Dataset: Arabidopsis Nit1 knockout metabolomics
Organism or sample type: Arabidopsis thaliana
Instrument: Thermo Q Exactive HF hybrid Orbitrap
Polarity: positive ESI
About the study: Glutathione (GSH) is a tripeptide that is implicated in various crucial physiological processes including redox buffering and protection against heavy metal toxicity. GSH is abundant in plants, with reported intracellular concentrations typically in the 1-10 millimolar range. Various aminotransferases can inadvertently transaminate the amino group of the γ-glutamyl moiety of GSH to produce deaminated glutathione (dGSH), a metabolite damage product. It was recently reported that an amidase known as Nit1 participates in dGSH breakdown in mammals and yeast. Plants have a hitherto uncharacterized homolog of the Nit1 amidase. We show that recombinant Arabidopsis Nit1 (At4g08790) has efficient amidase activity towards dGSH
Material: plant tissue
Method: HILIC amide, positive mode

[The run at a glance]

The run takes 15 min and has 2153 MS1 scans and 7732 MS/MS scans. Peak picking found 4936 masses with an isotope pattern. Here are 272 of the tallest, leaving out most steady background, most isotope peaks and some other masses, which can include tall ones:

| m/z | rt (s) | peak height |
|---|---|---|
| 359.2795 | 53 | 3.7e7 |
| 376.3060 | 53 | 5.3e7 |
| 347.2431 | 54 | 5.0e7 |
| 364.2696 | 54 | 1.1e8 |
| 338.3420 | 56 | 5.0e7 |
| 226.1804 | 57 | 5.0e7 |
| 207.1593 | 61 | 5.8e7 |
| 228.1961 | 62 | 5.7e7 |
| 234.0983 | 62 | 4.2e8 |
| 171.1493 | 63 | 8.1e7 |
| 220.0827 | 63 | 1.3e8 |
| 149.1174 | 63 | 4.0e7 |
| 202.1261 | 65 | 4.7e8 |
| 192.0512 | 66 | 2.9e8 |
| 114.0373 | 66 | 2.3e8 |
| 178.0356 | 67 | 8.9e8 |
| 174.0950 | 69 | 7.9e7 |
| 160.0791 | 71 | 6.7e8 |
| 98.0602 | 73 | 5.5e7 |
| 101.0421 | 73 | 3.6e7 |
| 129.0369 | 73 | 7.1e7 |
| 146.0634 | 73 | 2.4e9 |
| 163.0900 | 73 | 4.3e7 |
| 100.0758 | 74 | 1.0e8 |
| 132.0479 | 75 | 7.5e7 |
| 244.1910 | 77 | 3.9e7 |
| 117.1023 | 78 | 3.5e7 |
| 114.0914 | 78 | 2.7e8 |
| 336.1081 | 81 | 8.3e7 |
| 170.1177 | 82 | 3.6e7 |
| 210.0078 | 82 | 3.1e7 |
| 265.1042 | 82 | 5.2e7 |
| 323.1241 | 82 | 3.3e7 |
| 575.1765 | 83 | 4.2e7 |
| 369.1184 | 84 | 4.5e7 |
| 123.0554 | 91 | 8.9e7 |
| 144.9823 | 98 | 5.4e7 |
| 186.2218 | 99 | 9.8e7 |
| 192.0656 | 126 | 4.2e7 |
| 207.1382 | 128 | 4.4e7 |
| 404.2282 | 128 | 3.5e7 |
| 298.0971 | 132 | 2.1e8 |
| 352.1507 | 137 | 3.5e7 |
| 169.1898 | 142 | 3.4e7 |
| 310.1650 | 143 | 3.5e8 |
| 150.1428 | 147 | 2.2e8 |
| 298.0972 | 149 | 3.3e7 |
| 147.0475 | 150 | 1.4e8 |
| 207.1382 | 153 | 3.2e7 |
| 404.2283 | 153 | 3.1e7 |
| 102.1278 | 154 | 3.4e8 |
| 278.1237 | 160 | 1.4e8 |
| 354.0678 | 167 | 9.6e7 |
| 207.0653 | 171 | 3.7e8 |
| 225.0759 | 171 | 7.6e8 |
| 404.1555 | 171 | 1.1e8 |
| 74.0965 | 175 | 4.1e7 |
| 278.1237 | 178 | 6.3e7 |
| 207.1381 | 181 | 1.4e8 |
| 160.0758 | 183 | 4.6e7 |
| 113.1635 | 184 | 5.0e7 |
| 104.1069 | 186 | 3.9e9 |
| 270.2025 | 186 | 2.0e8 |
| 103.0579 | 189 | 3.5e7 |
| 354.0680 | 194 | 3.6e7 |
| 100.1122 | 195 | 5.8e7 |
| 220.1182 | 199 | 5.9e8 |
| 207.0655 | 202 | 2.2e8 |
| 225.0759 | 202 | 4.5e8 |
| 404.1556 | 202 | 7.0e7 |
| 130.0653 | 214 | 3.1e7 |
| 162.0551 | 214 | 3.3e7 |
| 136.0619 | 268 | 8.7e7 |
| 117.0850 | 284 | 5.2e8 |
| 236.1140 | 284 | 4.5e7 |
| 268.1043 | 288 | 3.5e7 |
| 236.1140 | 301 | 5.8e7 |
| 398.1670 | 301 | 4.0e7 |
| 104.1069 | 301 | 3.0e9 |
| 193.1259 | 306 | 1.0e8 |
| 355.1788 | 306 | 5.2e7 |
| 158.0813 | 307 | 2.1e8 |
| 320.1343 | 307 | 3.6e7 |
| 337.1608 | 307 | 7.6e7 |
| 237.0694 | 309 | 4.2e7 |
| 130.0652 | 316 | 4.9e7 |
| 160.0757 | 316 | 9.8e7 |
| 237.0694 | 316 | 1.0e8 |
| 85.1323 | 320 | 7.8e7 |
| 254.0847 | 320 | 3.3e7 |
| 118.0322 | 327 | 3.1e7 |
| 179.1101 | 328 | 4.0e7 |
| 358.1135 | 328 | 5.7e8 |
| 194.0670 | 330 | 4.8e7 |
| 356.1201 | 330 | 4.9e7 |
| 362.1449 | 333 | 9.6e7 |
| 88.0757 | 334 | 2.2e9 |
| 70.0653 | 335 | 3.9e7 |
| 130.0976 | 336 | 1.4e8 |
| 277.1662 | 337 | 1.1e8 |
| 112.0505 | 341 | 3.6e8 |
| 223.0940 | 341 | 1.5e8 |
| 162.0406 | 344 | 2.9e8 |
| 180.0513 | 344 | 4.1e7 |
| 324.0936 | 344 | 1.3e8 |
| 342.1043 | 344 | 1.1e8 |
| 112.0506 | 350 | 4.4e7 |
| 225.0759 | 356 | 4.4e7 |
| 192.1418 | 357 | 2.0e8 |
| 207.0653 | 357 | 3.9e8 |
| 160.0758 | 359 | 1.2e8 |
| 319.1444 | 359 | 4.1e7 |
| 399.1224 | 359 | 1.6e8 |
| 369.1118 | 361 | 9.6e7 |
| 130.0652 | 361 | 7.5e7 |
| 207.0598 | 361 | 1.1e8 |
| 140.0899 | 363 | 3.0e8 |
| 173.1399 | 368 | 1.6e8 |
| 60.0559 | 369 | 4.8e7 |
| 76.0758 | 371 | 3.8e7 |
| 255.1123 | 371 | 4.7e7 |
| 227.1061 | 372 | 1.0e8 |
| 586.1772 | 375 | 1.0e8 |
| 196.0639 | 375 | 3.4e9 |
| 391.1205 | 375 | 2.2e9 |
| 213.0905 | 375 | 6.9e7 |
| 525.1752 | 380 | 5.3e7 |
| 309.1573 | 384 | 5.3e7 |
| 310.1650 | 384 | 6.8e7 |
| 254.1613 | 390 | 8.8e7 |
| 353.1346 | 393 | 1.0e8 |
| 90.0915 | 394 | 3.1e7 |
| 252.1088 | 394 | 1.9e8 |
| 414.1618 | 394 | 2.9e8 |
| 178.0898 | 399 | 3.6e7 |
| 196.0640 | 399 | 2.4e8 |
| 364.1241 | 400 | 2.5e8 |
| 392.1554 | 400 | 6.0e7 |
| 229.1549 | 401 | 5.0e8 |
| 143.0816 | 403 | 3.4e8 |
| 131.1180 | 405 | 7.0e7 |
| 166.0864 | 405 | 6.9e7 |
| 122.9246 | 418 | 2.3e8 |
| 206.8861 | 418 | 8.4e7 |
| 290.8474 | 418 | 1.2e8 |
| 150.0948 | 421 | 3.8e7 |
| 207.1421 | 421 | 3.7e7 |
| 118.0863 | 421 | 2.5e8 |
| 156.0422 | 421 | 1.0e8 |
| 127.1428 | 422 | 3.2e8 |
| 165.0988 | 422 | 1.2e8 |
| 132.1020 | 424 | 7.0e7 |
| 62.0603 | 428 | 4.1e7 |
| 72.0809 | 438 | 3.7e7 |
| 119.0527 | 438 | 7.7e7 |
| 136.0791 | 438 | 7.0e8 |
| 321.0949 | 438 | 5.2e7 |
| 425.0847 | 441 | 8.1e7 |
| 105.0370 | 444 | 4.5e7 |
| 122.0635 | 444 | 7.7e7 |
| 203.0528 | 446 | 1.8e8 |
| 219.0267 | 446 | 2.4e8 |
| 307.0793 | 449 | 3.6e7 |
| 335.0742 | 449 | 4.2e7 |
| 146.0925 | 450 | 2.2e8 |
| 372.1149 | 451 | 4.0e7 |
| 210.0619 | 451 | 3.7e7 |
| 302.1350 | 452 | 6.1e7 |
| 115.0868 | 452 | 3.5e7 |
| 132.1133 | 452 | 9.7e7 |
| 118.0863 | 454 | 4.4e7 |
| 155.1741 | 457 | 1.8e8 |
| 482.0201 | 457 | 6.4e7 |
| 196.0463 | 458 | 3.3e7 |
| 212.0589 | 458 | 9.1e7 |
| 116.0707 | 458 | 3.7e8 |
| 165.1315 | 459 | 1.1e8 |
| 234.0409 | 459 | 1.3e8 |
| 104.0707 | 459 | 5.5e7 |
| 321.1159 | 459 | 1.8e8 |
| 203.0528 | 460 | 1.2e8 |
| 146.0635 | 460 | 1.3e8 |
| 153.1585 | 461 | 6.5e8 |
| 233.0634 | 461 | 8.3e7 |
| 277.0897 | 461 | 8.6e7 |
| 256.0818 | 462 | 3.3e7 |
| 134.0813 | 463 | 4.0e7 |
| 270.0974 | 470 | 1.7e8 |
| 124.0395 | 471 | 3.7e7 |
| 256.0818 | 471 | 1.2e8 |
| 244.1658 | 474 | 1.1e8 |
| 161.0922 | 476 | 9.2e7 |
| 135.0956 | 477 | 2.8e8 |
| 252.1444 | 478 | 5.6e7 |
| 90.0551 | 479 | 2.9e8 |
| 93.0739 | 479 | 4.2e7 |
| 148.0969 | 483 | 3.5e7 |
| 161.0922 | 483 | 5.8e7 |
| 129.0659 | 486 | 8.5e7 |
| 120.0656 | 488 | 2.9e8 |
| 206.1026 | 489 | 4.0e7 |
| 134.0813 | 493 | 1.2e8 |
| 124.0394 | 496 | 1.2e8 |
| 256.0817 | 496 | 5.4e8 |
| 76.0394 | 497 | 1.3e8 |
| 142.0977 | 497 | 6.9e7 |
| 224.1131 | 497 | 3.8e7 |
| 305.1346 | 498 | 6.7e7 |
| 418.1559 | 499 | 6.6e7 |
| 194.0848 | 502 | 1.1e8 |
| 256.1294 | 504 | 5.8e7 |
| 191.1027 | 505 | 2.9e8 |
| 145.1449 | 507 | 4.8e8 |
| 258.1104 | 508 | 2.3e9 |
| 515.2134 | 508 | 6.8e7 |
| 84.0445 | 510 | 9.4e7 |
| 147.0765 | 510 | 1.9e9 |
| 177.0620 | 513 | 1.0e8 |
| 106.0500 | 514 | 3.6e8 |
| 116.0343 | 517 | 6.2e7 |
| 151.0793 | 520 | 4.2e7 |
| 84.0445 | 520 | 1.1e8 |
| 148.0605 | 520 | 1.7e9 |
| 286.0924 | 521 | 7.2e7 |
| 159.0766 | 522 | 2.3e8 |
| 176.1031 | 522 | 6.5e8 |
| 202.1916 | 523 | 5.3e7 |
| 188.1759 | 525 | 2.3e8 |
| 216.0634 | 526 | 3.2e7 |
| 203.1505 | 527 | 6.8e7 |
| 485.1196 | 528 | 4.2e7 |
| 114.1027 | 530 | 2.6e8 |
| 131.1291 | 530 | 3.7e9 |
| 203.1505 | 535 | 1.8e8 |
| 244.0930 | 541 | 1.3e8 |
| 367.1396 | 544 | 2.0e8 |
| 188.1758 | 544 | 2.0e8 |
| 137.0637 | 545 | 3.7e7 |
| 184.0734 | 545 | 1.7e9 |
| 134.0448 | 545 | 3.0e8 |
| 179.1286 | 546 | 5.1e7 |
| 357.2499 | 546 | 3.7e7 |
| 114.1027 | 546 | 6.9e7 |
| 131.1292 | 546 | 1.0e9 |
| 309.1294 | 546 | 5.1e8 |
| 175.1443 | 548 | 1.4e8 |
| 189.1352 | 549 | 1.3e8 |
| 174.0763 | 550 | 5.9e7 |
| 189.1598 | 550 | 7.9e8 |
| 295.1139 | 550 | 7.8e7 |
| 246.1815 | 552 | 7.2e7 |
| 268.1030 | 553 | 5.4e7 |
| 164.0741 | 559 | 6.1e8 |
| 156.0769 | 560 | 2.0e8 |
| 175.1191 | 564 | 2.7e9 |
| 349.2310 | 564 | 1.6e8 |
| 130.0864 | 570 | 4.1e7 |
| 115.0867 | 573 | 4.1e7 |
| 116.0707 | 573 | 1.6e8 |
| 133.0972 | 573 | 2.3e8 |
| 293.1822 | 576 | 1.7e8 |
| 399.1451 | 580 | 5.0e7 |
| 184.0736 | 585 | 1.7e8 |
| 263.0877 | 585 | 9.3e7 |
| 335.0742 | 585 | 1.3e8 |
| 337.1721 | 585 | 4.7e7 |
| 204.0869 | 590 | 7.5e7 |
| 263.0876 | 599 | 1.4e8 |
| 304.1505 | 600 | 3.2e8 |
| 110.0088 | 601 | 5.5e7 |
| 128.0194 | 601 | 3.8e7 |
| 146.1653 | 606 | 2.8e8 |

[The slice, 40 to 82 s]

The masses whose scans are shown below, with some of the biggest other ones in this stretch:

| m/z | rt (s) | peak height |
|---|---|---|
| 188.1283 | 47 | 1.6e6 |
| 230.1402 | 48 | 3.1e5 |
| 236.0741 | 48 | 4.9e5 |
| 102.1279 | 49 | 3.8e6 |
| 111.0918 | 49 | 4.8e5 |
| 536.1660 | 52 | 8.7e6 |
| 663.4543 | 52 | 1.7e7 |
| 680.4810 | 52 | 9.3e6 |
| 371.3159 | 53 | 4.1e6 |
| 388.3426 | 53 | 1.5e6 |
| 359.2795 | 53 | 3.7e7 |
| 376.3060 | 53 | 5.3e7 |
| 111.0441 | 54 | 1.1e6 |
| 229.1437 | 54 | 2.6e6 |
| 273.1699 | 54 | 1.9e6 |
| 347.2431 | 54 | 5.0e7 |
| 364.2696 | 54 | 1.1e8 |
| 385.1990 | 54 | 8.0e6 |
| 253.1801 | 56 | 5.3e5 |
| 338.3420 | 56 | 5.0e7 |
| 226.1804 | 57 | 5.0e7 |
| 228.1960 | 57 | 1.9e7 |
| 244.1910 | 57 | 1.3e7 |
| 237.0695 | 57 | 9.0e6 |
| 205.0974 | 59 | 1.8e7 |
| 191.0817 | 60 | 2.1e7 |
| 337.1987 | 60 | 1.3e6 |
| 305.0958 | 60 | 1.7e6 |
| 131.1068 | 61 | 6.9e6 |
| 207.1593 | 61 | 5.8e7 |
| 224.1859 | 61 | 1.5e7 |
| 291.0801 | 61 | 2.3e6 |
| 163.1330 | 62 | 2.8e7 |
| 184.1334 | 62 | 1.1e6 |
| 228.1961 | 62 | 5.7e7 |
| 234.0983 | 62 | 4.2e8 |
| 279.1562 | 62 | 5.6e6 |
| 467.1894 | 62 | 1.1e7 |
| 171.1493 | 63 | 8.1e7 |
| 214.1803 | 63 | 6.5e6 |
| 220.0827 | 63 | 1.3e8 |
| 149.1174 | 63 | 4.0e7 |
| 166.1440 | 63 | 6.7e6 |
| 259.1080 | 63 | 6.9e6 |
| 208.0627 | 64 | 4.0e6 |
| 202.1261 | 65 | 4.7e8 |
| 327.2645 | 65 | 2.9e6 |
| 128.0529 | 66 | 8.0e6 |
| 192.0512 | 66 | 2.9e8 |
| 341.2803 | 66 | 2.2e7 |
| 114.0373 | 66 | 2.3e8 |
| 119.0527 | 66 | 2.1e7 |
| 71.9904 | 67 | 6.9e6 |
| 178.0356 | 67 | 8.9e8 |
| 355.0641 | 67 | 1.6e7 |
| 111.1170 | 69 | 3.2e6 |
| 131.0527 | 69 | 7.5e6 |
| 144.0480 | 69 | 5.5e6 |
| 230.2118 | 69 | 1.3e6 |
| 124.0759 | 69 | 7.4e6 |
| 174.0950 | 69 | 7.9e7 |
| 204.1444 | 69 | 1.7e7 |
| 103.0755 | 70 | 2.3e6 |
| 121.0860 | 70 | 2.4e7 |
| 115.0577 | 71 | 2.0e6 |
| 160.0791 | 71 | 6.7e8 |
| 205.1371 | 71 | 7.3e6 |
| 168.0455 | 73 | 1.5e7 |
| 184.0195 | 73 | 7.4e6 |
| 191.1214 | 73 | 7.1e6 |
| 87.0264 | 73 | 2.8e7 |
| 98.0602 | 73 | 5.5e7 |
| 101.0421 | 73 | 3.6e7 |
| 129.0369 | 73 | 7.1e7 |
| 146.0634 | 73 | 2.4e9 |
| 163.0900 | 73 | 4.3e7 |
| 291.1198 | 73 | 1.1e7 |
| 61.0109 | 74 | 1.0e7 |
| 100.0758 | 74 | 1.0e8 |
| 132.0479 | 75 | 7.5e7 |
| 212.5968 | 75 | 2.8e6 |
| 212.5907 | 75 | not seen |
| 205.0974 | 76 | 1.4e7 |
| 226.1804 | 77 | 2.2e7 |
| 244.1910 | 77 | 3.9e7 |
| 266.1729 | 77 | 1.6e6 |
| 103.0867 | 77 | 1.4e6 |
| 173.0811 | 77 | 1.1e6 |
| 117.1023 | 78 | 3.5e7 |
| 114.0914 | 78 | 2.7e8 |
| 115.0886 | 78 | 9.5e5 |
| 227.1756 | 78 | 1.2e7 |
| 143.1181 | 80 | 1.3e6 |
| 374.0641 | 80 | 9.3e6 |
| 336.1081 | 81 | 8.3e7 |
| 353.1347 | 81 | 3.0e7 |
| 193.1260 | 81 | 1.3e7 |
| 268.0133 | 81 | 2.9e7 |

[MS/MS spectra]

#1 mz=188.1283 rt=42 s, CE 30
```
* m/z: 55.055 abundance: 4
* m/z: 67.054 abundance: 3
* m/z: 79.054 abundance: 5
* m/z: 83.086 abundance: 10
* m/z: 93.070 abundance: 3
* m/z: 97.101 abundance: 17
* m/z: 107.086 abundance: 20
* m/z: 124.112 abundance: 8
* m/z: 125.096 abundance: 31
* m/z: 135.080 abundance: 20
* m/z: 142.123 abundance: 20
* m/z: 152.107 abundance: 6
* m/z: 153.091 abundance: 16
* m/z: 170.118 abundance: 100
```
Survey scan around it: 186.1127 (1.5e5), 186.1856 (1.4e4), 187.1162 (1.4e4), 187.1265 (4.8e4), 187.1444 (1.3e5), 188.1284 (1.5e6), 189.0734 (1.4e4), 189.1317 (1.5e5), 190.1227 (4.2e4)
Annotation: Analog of Azelaic acid (O=C(O)CCCCCCCC(=O)O); mass difference -0.9840, +HN -O. Likely C9H17NO3, observed as [M+H]+. Probably O replaced by NH (such as acid to amide); the site is not known. The formula is firmer than the structure.
Peaks:
  m/z 170.118 C9H16NO2+
  m/z 153.091 C9H13O2+
  m/z 152.107 C9H14NO+
  m/z 142.123 C8H16NO+
  m/z 135.080 C9H11O+
  m/z 125.096 C8H13O+
  m/z 124.112 C8H14N+
  m/z 107.086 C8H11+
  m/z 97.101 C7H13+
  m/z 93.070 C7H9+
  m/z 83.086 C6H11+
  m/z 79.054 C6H7+
  m/z 67.054 C5H7+
  m/z 55.055 C4H7+

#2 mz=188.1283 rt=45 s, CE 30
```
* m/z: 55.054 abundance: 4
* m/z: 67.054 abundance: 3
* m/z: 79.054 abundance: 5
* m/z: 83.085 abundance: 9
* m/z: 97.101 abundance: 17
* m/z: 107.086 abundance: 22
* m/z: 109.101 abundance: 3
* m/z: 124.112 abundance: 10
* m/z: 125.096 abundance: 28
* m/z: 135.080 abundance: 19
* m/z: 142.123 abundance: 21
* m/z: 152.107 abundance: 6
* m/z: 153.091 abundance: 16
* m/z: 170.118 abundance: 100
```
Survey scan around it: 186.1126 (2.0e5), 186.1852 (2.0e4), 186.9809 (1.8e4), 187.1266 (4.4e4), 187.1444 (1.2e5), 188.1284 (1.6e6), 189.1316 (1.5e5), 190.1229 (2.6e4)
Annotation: Likely formula C9H17NO3 ([M+H]+, ion C9H18NO3+). Class: Fatty Acyls.
Peaks:
  m/z 170.118 C9H16NO2+
  m/z 153.091 C9H13O2+
  m/z 152.107 C9H14NO+
  m/z 142.123 C8H16NO+
  m/z 135.080 C9H11O+
  m/z 125.096 C8H13O+
  m/z 124.112 C8H14N+
  m/z 107.086 C8H11+
  m/z 97.101 C7H13+
  m/z 83.085 C6H11+
  m/z 79.054 C6H7+
  m/z 55.054 C4H7+
Structure candidates for C9H17NO3 [M+H]+, most likely first:
  9-amino-9-oxononanoic acid, NC(=O)CCCCCCCC(=O)O (0.35)
  8-amino-7-oxononanoic acid, CC(N)C(=O)CCCCCC(=O)O (0.07)
  8-amino-2-methyl-8-oxooctanoic acid, CC(CCCCCC(N)=O)C(=O)O (0.05)
  none of these (0.53)

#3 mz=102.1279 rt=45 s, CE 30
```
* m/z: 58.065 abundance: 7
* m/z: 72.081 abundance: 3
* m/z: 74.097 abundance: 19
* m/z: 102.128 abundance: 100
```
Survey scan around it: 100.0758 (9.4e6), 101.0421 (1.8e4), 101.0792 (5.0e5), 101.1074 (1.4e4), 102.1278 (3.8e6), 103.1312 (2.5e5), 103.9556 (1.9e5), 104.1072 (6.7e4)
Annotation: Likely formula C6H15N ([M+H]+, ion C6H16N+).
Peaks:
  m/z 102.128 C6H16N+ precursor
  m/z 74.097 C4H12N+
  m/z 72.081 C4H10N+
  m/z 58.065 C3H8N+
Structure candidates for C6H15N [M+H]+, most likely first:
  Triethylamine, CCN(CC)CC (0.45)
  none of these (0.55)

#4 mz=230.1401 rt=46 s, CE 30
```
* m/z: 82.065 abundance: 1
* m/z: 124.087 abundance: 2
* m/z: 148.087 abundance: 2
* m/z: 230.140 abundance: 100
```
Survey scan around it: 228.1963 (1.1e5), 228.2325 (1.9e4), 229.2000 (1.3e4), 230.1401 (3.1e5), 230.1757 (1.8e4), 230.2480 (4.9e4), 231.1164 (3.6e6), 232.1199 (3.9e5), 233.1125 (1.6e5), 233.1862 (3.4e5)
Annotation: Ion formula C12H16N5+; adduct and structure open. Class: Diazines.
Peaks:
  m/z 230.140 C12H16N5+ precursor
  m/z 148.087 C8H10N3+
  m/z 124.087 C6H10N3+
  m/z 82.065 C5H8N+

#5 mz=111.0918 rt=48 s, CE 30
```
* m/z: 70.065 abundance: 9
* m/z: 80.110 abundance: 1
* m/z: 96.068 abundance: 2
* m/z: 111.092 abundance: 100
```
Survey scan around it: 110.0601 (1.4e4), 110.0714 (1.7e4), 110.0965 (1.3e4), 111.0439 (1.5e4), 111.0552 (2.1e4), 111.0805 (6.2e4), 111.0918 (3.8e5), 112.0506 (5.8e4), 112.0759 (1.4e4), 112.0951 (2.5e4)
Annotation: Ion formula C6H11N2+; adduct and structure open.
Peaks:
  m/z 111.092 C6H11N2+ precursor
  m/z 70.065 C4H8N+

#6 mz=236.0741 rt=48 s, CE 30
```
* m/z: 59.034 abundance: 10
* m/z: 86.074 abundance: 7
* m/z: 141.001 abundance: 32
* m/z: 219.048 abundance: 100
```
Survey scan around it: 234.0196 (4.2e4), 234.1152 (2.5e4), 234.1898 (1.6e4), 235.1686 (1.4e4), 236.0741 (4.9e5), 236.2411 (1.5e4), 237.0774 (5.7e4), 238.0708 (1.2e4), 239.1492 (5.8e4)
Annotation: Ion formula C12H14NO2S+; adduct and structure open.
Peaks:
  m/z 219.048 C12H11O2S+
  m/z 141.001 C6H5O2S+

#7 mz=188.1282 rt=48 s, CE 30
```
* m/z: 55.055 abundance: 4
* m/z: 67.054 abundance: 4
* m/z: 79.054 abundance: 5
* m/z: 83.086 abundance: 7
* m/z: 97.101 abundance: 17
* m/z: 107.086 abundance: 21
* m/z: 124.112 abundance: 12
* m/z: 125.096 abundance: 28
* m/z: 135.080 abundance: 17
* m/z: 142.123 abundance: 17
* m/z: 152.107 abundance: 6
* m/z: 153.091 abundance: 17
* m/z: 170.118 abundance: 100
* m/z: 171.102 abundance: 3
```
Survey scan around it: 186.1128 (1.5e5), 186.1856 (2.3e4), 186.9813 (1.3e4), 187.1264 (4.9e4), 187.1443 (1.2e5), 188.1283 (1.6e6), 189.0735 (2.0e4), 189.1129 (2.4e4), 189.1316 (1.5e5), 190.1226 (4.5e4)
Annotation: Likely formula C9H17NO3 ([M+H]+, ion C9H18NO3+). Class: Fatty Acyls.
Peaks:
  m/z 170.118 C9H16NO2+
  m/z 153.091 C9H13O2+
  m/z 152.107 C9H14NO+
  m/z 142.123 C8H16NO+
  m/z 135.080 C9H11O+
  m/z 125.096 C8H13O+
  m/z 124.112 C8H14N+
  m/z 107.086 C8H11+
  m/z 97.101 C7H13+
  m/z 83.086 C6H11+
  m/z 79.054 C6H7+
  m/z 55.055 C4H7+
Structure candidates for C9H17NO3 [M+H]+, most likely first:
  9-amino-9-oxononanoic acid, NC(=O)CCCCCCCC(=O)O (0.35)
  8-amino-7-oxononanoic acid, CC(N)C(=O)CCCCCC(=O)O (0.07)
  8-amino-2-methyl-8-oxooctanoic acid, CC(CCCCCC(N)=O)C(=O)O (0.05)
  none of these (0.53)

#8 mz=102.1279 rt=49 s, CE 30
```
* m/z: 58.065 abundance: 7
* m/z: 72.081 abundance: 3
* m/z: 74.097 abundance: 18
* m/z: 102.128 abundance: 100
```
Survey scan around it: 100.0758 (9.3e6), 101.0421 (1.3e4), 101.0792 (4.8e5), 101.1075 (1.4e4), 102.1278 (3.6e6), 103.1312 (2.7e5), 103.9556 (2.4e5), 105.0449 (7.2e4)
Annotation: Likely formula C6H15N ([M+H]+, ion C6H16N+). Class: Organonitrogen compounds.
Peaks:
  m/z 102.128 C6H16N+ precursor
  m/z 74.097 C4H12N+
  m/z 72.081 C4H10N+
  m/z 58.065 C3H8N+
Structure candidates for C6H15N [M+H]+, most likely first:
  Triethylamine, CCN(CC)CC (0.45)
  none of these (0.55)

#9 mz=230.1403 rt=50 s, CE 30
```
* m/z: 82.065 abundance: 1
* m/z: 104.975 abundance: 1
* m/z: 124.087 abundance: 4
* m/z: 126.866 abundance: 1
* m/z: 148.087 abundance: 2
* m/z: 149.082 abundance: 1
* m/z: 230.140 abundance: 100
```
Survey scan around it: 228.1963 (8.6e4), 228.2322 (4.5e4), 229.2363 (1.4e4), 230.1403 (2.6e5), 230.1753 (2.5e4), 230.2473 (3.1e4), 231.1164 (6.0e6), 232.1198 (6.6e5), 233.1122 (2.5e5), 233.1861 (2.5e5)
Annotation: Ion formula C12H16N5+; adduct and structure open.
Peaks:
  m/z 230.140 C12H16N5+ precursor
  m/z 149.082 C7H9N4+
  m/z 148.087 C8H10N3+
  m/z 124.087 C6H10N3+
  m/z 82.065 C5H8N+

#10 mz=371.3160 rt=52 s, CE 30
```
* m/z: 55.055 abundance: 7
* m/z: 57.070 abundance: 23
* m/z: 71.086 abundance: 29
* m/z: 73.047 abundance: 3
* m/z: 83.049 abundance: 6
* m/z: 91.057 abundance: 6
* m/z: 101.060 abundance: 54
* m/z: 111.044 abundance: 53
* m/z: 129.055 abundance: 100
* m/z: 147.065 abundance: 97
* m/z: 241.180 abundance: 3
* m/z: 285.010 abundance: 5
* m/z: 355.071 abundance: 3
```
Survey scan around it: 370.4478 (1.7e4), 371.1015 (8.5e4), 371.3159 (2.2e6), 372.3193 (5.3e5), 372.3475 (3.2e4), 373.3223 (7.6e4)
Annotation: C22H42O4, seen as [M+H]+. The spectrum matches Di(2-ethylhexyl) adipate, CCCCC(CC)COC(=O)CCCCC(=O)OCC(CC)CCCC (MSI level 2).
Peaks:
  m/z 241.180 C14H25O3+ (piece *C(=O)CCCCC(=O)OCC(CC)CCCC)
  m/z 147.065 C6H11O4+
  m/z 129.055 C6H9O3+
  m/z 111.044 C6H7O2+
  m/z 101.060 C5H9O2+
  m/z 83.049 C5H7O+
  m/z 71.086 C5H11+
  m/z 57.070 C4H9+ (piece *CCCC)
  m/z 55.055 C4H7+

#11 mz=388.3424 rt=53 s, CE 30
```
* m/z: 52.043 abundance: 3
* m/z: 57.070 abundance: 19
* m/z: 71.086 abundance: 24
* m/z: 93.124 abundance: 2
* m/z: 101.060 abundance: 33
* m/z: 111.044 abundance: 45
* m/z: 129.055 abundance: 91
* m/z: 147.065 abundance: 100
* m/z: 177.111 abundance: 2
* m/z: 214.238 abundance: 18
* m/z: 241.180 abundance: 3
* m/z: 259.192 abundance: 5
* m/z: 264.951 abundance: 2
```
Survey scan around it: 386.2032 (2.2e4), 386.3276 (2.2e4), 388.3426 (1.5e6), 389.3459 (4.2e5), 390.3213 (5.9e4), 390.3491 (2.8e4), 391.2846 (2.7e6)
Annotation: Elutes with scan 10, and together they fit one molecule, C22H42O4, as [M+H]+ there and [M+NH4]+ here. That would make the ion C22H46NO4+.
Peaks:
  m/z 259.192 C14H27O4+
  m/z 147.065 C6H11O4+
  m/z 129.055 C6H9O3+
  m/z 111.044 C6H7O2+
  m/z 101.060 C5H9O2+
  m/z 71.086 C5H11+
  m/z 57.070 C4H9+

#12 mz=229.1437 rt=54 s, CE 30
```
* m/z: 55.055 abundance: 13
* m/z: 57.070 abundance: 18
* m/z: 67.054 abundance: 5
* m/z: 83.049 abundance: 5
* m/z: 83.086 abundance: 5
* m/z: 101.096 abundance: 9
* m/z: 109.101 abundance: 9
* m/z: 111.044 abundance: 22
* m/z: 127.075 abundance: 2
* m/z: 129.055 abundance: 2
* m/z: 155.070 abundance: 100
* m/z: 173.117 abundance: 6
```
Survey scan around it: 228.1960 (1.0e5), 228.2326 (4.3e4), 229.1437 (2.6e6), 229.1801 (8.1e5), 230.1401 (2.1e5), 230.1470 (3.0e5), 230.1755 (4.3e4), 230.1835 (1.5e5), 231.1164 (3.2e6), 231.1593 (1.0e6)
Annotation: Ion formula C12H21O4+; adduct and structure open.
Peaks:
  m/z 173.117 C9H17O3+
  m/z 155.070 C8H11O3+
  m/z 111.044 C6H7O2+
  m/z 109.101 C8H13+
  m/z 101.096 C6H13O+
  m/z 83.086 C6H11+
  m/z 83.049 C5H7O+
  m/z 67.054 C5H7+
  m/z 57.070 C4H9+
  m/z 55.055 C4H7+

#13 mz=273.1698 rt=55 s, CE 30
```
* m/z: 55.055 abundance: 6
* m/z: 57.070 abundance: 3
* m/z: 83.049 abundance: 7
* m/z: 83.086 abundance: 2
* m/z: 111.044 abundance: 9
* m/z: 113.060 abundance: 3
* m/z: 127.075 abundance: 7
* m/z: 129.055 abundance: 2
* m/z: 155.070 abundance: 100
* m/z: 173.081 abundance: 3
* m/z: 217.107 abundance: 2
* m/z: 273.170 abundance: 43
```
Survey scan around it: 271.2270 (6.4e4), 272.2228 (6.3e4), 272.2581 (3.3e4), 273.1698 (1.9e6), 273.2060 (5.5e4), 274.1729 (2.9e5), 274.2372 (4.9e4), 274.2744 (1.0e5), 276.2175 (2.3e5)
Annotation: Ion formula probably C14H25O5+.
Peaks:
  m/z 273.170 C14H25O5+ precursor
  m/z 155.070 C8H11O3+
  m/z 127.075 C7H11O2+
  m/z 111.044 C6H7O2+
  m/z 83.049 C5H7O+
  m/z 55.055 C4H7+
Structure candidates for C14H26O6 [M+H-H2O]+, most likely first:
  6-O-(2-butoxyethyl) 1-O-(2-hydroxyethyl) hexanedioate, CCCCOCCOC(=O)CCCCC(=O)OCCO (0.13)
  none of these (0.87)

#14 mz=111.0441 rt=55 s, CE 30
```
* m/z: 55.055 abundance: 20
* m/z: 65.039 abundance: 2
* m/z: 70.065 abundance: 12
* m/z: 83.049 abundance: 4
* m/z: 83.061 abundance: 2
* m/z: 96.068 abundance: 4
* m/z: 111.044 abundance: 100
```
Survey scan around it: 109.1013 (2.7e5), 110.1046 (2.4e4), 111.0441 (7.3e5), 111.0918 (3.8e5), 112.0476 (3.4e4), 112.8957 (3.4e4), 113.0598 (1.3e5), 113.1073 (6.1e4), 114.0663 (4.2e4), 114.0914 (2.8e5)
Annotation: Appears at about the same time as scan 10, which has this ion among its fragments, so it may be a piece formed before the scan. From this scan alone: Mass differences fit CO to 83.049. By mass alone: 83.049 C5H7O+, 65.039 C5H5+, 55.055 C4H7+. No formula scored well. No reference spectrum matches.

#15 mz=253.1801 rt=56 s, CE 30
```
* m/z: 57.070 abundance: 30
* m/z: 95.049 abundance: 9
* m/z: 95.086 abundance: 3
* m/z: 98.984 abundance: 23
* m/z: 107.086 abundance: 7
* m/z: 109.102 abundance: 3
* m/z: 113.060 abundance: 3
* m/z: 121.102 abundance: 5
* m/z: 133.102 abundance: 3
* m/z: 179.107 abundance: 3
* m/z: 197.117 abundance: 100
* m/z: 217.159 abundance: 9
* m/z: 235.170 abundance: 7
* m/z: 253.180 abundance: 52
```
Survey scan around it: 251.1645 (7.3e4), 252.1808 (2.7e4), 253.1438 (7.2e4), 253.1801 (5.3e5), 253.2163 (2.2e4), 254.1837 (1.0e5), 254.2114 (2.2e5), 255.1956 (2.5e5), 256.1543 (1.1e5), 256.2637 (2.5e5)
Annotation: Ion formula C15H25O3+; adduct and structure open.
Peaks:
  m/z 253.180 C15H25O3+ precursor
  m/z 235.170 C15H23O2+
  m/z 217.159 C15H21O+
  m/z 197.117 C11H17O3+
  m/z 121.102 C9H13+
  m/z 107.086 C8H11+
  m/z 95.049 C6H7O+
  m/z 57.070 C4H9+

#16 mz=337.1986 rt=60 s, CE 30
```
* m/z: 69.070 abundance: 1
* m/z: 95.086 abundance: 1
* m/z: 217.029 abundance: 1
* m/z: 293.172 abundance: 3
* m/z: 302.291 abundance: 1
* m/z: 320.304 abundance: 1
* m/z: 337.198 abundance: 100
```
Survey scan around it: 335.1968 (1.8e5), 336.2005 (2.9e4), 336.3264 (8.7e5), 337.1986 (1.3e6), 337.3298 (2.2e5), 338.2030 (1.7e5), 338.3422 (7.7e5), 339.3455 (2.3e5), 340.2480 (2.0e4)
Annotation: Ion formula probably C15H25N6O3+.
Peaks:
  m/z 337.198 C15H25N6O3+ precursor
  m/z 293.172 C13H21N6O2+
  m/z 95.086 C7H11+
  m/z 69.070 C5H9+
Structure candidates for C15H24N6O3 [M+H]+, most likely first:
  C1CN(c2nc(N3CCOCC3)nc(N3CCOCC3)n2)CCO1 (0.46)
  none of these (0.54)

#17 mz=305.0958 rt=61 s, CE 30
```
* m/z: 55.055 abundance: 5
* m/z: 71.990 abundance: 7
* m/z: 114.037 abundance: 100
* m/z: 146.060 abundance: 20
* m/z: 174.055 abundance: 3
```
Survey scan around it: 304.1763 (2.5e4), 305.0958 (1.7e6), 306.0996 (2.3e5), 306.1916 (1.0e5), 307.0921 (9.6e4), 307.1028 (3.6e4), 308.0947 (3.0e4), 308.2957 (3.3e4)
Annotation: Likely formula C15H16N2O3S ([M+H]+, ion C15H17N2O3S+).
Peaks:
  m/z 146.060 C9H8NO+
  m/z 114.037 C5H8NS+
  m/z 71.990 C2H2NS+
  m/z 55.055 C4H7+
Structure candidates for C15H16N2O3S [M+H]+, most likely first:
  O=C(Cc1c[nH]c2ccc(O)cc12)OCCCCN=C=S (in silico) (0.15)
  none of these (0.85)

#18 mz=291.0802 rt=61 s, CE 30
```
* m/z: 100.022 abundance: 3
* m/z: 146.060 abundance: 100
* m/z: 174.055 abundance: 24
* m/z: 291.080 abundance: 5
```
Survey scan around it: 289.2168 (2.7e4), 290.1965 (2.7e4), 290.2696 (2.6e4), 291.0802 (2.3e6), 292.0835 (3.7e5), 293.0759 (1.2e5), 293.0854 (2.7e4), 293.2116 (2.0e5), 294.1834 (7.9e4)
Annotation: Likely formula C14H14N2O3S ([M+H]+, ion C14H15N2O3S+).
Peaks:
  m/z 291.080 C14H15N2O3S+ precursor
  m/z 174.055 C10H8NO2+
  m/z 146.060 C9H8NO+

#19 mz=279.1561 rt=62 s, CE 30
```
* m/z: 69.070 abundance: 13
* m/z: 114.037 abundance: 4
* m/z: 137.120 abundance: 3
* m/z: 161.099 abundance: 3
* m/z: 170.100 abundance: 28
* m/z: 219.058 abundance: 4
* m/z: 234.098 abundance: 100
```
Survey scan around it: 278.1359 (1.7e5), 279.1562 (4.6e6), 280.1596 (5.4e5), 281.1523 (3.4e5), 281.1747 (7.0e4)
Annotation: Best formula C12H26N2OS2 as [M+H]+; not identified further.
Peaks:
  m/z 234.098 C10H20NOS2+
  m/z 170.100 C9H16NS+
  m/z 69.070 C5H9+

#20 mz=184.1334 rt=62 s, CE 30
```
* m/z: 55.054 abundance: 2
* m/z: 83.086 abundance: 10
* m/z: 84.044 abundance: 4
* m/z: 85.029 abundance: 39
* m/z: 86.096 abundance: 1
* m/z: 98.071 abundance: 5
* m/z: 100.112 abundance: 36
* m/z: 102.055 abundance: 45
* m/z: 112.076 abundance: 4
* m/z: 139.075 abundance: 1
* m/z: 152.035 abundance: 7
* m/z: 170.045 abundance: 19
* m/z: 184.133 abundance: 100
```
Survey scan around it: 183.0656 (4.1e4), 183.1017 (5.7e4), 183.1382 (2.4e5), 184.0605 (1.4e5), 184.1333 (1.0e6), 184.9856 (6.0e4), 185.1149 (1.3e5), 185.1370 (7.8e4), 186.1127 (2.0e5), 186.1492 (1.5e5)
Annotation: Ion formula C10H18NO2+; adduct and structure open.
Peaks:
  m/z 184.133 C10H18NO2+ precursor
  m/z 112.076 C6H10NO+
  m/z 102.055 C4H8NO2+
  m/z 100.112 C6H14N+
  m/z 85.029 C4H5O2+
  m/z 84.044 C4H6NO+
  m/z 83.086 C6H11+

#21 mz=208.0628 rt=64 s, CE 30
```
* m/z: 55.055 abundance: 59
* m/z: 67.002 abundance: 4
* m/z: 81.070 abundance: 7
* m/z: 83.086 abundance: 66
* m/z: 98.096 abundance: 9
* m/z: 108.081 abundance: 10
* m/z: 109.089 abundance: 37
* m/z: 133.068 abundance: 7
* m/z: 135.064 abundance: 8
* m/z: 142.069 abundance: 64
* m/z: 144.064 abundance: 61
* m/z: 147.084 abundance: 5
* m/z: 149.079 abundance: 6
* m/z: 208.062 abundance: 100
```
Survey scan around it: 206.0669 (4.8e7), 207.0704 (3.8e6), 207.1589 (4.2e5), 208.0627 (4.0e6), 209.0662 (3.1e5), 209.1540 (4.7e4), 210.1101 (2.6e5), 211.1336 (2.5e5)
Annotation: By mass alone: 98.096 C6H12N+, 83.086 C6H11+, 81.070 C6H9+, 55.055 C4H7+. No formula scored well. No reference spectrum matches.

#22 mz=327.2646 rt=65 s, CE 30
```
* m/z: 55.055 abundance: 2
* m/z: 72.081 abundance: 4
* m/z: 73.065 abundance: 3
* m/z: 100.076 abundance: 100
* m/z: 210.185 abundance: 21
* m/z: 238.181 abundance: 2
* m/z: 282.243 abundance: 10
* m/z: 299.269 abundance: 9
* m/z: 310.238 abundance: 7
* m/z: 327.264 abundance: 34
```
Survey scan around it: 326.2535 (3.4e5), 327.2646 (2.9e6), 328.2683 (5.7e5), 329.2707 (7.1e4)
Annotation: Ion formula C18H35N2O3+; adduct and structure open.
Peaks:
  m/z 327.264 C18H35N2O3+ precursor
  m/z 310.238 C18H32NO3+
  m/z 299.269 C17H35N2O2+
  m/z 282.243 C17H32NO2+
  m/z 210.185 C13H24NO+
  m/z 100.076 C5H10NO+

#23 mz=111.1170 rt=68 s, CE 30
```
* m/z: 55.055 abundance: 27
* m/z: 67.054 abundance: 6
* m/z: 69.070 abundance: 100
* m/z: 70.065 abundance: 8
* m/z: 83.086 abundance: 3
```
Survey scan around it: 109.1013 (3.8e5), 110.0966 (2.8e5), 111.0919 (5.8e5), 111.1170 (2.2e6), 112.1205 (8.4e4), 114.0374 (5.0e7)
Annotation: Ion formula C8H15+; adduct and structure open.
Peaks:
  m/z 69.070 C5H9+
  m/z 67.054 C5H7+
  m/z 55.055 C4H7+

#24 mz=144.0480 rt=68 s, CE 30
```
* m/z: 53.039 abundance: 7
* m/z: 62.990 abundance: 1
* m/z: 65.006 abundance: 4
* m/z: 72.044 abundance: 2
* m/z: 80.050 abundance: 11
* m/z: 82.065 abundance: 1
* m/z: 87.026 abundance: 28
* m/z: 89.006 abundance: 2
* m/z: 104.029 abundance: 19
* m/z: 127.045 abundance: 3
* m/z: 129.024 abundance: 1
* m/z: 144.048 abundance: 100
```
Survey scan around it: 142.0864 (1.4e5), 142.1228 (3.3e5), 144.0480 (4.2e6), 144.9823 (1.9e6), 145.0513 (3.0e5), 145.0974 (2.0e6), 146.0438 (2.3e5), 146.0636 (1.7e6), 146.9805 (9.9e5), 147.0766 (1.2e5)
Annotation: Ion formula C6H10NOS+; adduct and structure open.
Peaks:
  m/z 144.048 C6H10NOS+ precursor
  m/z 89.006 C3H5OS+
  m/z 87.026 C4H7S+
  m/z 82.065 C5H8N+
  m/z 80.050 C5H6N+
  m/z 72.044 C3H6NO+
  m/z 65.006 CH5OS+
  m/z 53.039 C4H5+

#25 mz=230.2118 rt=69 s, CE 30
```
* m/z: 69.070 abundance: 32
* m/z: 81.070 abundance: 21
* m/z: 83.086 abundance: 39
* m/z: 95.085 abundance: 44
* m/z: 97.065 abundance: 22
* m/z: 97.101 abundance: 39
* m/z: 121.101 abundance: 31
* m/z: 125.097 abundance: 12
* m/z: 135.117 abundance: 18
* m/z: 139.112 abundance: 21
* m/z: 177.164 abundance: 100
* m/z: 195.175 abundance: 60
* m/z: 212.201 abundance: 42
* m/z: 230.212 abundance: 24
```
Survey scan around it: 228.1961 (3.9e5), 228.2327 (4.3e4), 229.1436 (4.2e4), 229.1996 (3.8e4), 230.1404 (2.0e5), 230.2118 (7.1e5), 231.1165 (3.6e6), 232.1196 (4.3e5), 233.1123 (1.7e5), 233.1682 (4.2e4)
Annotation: Ion formula C13H28NO2+; adduct and structure open.
Peaks:
  m/z 230.212 C13H28NO2+ precursor
  m/z 212.201 C13H26NO+
  m/z 195.175 C13H23O+
  m/z 177.164 C13H21+
  m/z 135.117 C10H15+
  m/z 125.097 C8H13O+
  m/z 121.101 C9H13+
  m/z 97.101 C7H13+
  m/z 97.065 C6H9O+
  m/z 95.085 C7H11+
  m/z 83.086 C6H11+
  m/z 81.070 C6H9+
  m/z 69.070 C5H9+

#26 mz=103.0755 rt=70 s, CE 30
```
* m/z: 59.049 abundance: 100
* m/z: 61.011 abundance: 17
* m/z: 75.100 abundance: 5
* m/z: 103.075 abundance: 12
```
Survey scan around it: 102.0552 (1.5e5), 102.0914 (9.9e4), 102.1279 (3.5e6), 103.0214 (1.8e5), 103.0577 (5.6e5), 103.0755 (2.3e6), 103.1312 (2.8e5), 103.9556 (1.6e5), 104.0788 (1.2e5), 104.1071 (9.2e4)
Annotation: Ion formula C5H11O2+; adduct and structure open.
Peaks:
  m/z 103.075 C5H11O2+ precursor
  m/z 59.049 C3H7O+
Structure candidates, most likely first:
  2,4-Dimethyl-1,3-dioxolane, CC1COC(C)O1 as [M+H]+ (0.17)
  2,2-dimethyl-1,3-dioxolane, CC1(C)OCCO1 as [M+H]+ (0.04)
  2-(2-Methoxyethoxy)ethanol, COCCOCCO as [M+H-H2O]+ (0.03)
  none of these (0.76)

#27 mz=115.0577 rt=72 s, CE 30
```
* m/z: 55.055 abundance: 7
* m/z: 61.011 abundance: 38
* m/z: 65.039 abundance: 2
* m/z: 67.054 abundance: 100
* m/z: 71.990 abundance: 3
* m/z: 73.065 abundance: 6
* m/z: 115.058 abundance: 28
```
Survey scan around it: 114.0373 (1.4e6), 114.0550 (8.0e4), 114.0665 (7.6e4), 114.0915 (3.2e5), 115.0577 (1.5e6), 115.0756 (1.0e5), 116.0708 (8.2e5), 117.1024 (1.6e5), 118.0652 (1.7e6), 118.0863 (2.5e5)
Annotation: Ion formula C6H11S+; adduct and structure open. May be an in-source fragment.
Peaks:
  m/z 115.058 C6H11S+ precursor
  m/z 67.054 C5H7+
  m/z 61.011 C2H5S+
  m/z 55.055 C4H7+

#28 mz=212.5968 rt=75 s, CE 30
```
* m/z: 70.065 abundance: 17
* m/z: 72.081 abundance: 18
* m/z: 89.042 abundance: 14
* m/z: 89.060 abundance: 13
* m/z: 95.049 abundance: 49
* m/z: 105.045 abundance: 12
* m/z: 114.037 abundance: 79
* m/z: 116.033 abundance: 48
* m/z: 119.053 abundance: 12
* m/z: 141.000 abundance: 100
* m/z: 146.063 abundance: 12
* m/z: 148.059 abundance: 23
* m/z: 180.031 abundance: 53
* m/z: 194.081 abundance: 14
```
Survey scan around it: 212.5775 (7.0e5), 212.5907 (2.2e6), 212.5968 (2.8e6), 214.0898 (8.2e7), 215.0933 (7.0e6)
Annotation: No formula scored well. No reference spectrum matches. The spectrum may be mixed.

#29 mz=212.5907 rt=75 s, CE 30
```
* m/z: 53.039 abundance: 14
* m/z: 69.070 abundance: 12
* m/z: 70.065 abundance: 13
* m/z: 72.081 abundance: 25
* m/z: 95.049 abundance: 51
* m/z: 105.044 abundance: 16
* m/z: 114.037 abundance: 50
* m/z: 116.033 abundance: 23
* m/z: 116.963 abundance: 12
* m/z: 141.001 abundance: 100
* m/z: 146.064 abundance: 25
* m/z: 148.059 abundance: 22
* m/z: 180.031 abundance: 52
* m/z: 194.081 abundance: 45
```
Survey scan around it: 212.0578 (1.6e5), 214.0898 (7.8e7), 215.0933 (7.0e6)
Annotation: No formula scored well. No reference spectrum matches.

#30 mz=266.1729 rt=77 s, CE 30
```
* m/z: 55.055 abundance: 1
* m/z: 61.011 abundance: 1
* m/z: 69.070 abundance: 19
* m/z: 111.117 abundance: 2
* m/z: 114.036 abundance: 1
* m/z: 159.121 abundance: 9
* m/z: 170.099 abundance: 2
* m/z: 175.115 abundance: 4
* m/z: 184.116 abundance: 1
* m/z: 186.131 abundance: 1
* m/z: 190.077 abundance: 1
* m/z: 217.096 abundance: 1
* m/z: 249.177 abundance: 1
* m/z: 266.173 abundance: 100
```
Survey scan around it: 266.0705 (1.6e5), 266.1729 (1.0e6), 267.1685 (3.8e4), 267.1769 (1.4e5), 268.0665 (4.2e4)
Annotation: Ion formula C13H25NNaO3+; adduct and structure open. Another ion of the same compound would help confirm this.
Peaks:
  m/z 266.173 C13H25NNaO3+ precursor
  m/z 111.117 C8H15+
  m/z 69.070 C5H9+
  m/z 55.055 C4H7+

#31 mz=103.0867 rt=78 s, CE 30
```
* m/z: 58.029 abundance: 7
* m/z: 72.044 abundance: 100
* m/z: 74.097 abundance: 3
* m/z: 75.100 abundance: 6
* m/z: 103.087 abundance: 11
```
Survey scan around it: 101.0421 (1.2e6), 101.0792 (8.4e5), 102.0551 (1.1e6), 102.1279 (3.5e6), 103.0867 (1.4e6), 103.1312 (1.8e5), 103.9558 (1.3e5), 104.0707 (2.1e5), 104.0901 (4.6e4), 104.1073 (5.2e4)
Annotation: Likely formula C4H10N2O ([M+H]+, ion C4H11N2O+). Class: Organic carbonic acids and derivatives.
Peaks:
  m/z 103.087 C4H11N2O+ precursor
  m/z 72.044 C3H6NO+
  m/z 58.029 C2H4NO+
Structure candidates for C4H10N2O [M+H]+, most likely first:
  Trimethylurea, CNC(=O)N(C)C (0.22)
  none of these (0.78)

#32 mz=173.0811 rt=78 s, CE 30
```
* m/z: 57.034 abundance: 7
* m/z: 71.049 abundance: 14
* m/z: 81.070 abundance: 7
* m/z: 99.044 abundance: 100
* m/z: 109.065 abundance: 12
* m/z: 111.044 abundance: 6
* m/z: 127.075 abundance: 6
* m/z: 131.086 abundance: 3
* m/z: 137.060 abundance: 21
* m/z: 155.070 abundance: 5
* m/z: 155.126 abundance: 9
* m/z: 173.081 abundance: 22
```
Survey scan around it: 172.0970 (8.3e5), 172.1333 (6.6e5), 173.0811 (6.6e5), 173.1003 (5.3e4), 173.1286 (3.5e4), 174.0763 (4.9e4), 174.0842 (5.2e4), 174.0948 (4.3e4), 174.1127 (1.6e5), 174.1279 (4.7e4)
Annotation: Ion formula C8H13O4+; adduct and structure open.
Peaks:
  m/z 173.081 C8H13O4+ precursor
  m/z 155.070 C8H11O3+
  m/z 137.060 C8H9O2+
  m/z 127.075 C7H11O2+
  m/z 111.044 C6H7O2+
  m/z 109.065 C7H9O+
  m/z 99.044 C5H7O2+
  m/z 81.070 C6H9+
  m/z 71.049 C4H7O+
  m/z 57.034 C3H5O+

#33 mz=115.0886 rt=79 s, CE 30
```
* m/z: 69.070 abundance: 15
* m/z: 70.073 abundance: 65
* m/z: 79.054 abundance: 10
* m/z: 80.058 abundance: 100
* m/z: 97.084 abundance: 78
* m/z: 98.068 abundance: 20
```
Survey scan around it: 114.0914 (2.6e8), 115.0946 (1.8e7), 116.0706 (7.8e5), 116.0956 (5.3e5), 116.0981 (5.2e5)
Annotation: By mass alone: 69.070 C5H9+. No formula scored well. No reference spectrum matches. The spectrum may be mixed.

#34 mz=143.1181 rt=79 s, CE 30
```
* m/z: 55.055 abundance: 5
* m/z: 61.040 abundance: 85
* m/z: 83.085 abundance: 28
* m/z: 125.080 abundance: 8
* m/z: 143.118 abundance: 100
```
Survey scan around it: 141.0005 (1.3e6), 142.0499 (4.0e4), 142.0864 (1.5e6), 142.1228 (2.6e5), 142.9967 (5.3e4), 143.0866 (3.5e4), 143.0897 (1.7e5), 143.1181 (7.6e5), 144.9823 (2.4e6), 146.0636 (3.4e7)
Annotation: Likely formula C7H14N2O ([M+H]+, ion C7H15N2O+).
Peaks:
  m/z 143.118 C7H15N2O+ precursor
  m/z 83.085 C6H11+
  m/z 55.055 C4H7+
Structure candidates for C7H14N2O [M+H]+, most likely first:
  cyclohexylurea, NC(=O)NC1CCCCC1 (0.38)
  none of these (0.62)

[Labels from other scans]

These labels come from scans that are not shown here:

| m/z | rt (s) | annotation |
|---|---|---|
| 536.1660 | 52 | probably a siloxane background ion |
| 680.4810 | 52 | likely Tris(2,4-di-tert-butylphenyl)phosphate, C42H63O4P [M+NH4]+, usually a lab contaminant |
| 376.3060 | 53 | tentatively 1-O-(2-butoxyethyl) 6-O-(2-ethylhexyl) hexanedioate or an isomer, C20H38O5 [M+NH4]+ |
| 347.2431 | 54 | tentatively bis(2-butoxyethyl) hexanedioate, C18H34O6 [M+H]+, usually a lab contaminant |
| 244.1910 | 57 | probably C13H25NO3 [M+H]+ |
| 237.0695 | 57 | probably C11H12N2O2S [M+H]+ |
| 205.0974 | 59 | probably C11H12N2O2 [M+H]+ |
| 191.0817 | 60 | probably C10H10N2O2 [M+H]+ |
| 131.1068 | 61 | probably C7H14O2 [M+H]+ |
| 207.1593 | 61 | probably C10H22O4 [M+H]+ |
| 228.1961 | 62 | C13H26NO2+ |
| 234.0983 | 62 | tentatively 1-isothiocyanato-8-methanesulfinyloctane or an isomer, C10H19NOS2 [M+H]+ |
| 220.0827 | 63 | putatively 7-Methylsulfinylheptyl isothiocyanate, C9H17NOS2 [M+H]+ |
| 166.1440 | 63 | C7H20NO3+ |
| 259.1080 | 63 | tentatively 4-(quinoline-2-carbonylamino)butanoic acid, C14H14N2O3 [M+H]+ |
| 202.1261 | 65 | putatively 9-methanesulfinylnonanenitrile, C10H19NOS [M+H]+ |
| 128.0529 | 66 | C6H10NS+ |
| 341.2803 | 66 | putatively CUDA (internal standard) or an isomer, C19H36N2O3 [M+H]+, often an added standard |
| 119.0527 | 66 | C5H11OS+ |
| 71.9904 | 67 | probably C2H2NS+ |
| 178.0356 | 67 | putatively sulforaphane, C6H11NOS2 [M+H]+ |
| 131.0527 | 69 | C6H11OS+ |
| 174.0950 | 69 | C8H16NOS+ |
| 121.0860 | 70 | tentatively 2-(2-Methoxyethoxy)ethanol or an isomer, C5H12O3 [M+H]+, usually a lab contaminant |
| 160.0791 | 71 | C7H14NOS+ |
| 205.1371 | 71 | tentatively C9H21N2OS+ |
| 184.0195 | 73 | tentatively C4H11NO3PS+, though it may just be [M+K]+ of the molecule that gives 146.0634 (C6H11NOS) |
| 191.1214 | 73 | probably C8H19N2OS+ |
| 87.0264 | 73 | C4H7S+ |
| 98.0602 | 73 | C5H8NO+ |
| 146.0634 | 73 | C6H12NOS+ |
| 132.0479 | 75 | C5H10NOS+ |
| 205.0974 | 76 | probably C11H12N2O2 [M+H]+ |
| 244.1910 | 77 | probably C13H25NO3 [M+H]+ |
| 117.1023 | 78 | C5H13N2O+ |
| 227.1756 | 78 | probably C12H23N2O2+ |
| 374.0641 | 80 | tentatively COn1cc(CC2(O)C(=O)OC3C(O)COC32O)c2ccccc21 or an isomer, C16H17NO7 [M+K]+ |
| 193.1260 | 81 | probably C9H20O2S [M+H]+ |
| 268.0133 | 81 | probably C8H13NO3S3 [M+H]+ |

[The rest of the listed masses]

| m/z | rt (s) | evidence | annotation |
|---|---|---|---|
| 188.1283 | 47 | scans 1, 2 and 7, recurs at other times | probably C9H17NO3 [M+H]+ (perhaps background, or a peak's tail) |
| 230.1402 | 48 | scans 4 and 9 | C12H16N5+ |
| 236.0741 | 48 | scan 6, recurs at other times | C12H14NO2S+ (perhaps background, or a peak's tail) |
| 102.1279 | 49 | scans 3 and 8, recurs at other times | probably C6H15N [M+H]+ (perhaps background, or a peak's tail) |
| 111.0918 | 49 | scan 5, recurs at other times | C6H11N2+ (perhaps background, or a peak's tail) |
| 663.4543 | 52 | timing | probably [M+H]+ of the molecule that gives 680.4810 (likely Tris(2,4-di-tert-butylphenyl)phosphate), usually a lab contaminant |
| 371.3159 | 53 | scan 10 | putatively Di(2-ethylhexyl) adipate, C22H42O4 [M+H]+, usually a lab contaminant |
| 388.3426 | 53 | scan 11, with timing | probably [M+NH4]+ of the molecule that gives 371.3159 (putatively Di(2-ethylhexyl) adipate), usually a lab contaminant |
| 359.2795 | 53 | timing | probably [M+H]+ of the molecule that gives 376.3060 (C20H38O5) |
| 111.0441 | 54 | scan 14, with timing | probably an in-source fragment of the molecule that gives 371.3159 (putatively Di(2-ethylhexyl) adipate), usually a lab contaminant |
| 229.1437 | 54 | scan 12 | C12H21O4+ |
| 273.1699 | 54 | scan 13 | tentatively C14H25O5+ |
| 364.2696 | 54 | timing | probably [M+NH4]+ of the molecule that gives 347.2431 (tentatively bis(2-butoxyethyl) hexanedioate), usually a lab contaminant |
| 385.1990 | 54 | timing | probably [M+K]+ of the molecule that gives 347.2431 (tentatively bis(2-butoxyethyl) hexanedioate), usually a lab contaminant |
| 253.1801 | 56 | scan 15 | C15H25O3+ |
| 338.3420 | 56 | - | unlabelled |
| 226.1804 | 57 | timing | probably [M+H-H2O]+ of the molecule that gives 244.1910 (C13H25NO3) |
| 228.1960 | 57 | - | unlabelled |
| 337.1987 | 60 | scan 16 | tentatively C15H25N6O3+ |
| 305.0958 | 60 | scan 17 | probably C15H16N2O3S [M+H]+ |
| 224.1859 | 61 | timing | probably [M+NH4]+ of the molecule that gives 207.1593 (C10H22O4) |
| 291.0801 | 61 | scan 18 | probably C14H14N2O3S [M+H]+ |
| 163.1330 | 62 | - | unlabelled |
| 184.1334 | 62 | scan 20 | C10H18NO2+ |
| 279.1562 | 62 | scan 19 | probably C12H26N2OS2 [M+H]+ |
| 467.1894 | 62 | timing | probably [2M+H]+ of the molecule that gives 234.0983 (tentatively 1-isothiocyanato-8-methanesulfinyloctane or an isomer) |
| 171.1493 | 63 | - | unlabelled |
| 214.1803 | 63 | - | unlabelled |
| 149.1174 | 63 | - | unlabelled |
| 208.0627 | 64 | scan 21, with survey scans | probably an isotope peak of 206.0669 |
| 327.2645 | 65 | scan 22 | C18H35N2O3+ |
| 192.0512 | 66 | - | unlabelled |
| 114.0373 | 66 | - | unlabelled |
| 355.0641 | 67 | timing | probably [2M+H]+ of the molecule that gives 178.0356 (putatively sulforaphane) |
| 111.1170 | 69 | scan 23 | C8H15+ |
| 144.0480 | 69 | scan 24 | C6H10NOS+ |
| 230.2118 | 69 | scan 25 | C13H28NO2+ |
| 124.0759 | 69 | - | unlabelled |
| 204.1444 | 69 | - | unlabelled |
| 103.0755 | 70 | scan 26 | C5H11O2+ |
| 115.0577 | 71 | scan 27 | C6H11S+ |
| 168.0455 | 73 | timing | probably [M+Na]+ of the molecule that gives 146.0634 (C6H11NOS) |
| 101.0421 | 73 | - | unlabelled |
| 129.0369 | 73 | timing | probably [M+H-NH3]+ of the molecule that gives 146.0634 (C6H11NOS) |
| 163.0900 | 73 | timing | probably [M+NH4]+ of the molecule that gives 146.0634 (C6H11NOS) |
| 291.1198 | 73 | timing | probably [2M+H]+ of the molecule that gives 146.0634 (C6H11NOS) |
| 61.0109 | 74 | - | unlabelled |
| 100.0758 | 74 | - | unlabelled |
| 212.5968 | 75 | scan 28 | unlabelled |
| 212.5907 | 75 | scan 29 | unlabelled |
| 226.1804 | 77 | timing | probably [M+H-H2O]+ of the molecule that gives 244.1910 (C13H25NO3) |
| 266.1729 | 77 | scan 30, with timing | probably [M+Na]+ of the molecule that gives 244.1910 (C13H25NO3) |
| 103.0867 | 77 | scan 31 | probably C4H10N2O [M+H]+ |
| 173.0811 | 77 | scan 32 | C8H13O4+ |
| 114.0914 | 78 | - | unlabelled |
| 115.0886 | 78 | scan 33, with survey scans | probably an isotope peak of 114.0914 |
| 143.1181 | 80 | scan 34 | probably C7H14N2O [M+H]+ |
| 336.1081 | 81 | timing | probably [M+H]+ of the molecule that gives 374.0641 (tentatively COn1cc(CC2(O)C(=O)OC3C(O)COC32O)c2ccccc21 or an isomer) |
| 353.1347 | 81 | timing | probably [M+NH4]+ of the molecule that gives 374.0641 (tentatively COn1cc(CC2(O)C(=O)OC3C(O)COC32O)c2ccccc21 or an isomer) |

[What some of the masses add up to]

- At 52 s, 2 masses probably come from one molecule, likely Tris(2,4-di-tert-butylphenyl)phosphate (C42H63O4P), usually a lab contaminant: 680.4810 [M+NH4]+ and 663.4543 [M+H]+.
- At 53 s, 3 masses probably come from one molecule, putatively Di(2-ethylhexyl) adipate (C22H42O4), usually a lab contaminant: 371.3159 [M+H]+, 388.3426 [M+NH4]+ and 111.0441 fragment.
- At 53 s, 2 masses probably come from one molecule, tentatively 1-O-(2-butoxyethyl) 6-O-(2-ethylhexyl) hexanedioate or an isomer (C20H38O5): 376.3060 [M+NH4]+ and 359.2795 [M+H]+.
- At 54 s, 3 masses probably come from one molecule, tentatively bis(2-butoxyethyl) hexanedioate (C18H34O6), usually a lab contaminant: 347.2431 [M+H]+, 364.2696 [M+NH4]+ and 385.1990 [M+K]+.
- At 57 s, 2 masses probably come from one molecule, C13H25NO3: 244.1910 [M+H]+ and 226.1804 [M+H-H2O]+.
- At 61 s, 2 masses probably come from one molecule, C10H22O4: 207.1593 [M+H]+ and 224.1859 [M+NH4]+.
- At 62 s, 2 masses probably come from one molecule, tentatively 1-isothiocyanato-8-methanesulfinyloctane or an isomer (C10H19NOS2): 234.0983 [M+H]+ and 467.1894 [2M+H]+.
- At 67 s, 2 masses probably come from one molecule, putatively sulforaphane (C6H11NOS2): 178.0356 [M+H]+ and 355.0641 [2M+H]+.
- At 73 s, 5 masses probably come from one molecule, C6H11NOS: 146.0634 [M+H]+, 168.0455 [M+Na]+, 163.0900 [M+NH4]+, 291.1198 [2M+H]+ and 129.0369 [M+H-NH3]+.
- At 77 s, 3 masses probably come from one molecule, C13H25NO3: 244.1910 [M+H]+, 266.1729 [M+Na]+ and 226.1804 [M+H-H2O]+.
- At 80 s, 3 masses probably come from one molecule, tentatively COn1cc(CC2(O)C(=O)OC3C(O)COC32O)c2ccccc21 or an isomer (C16H17NO7): 374.0641 [M+K]+, 336.1081 [M+H]+ and 353.1347 [M+NH4]+.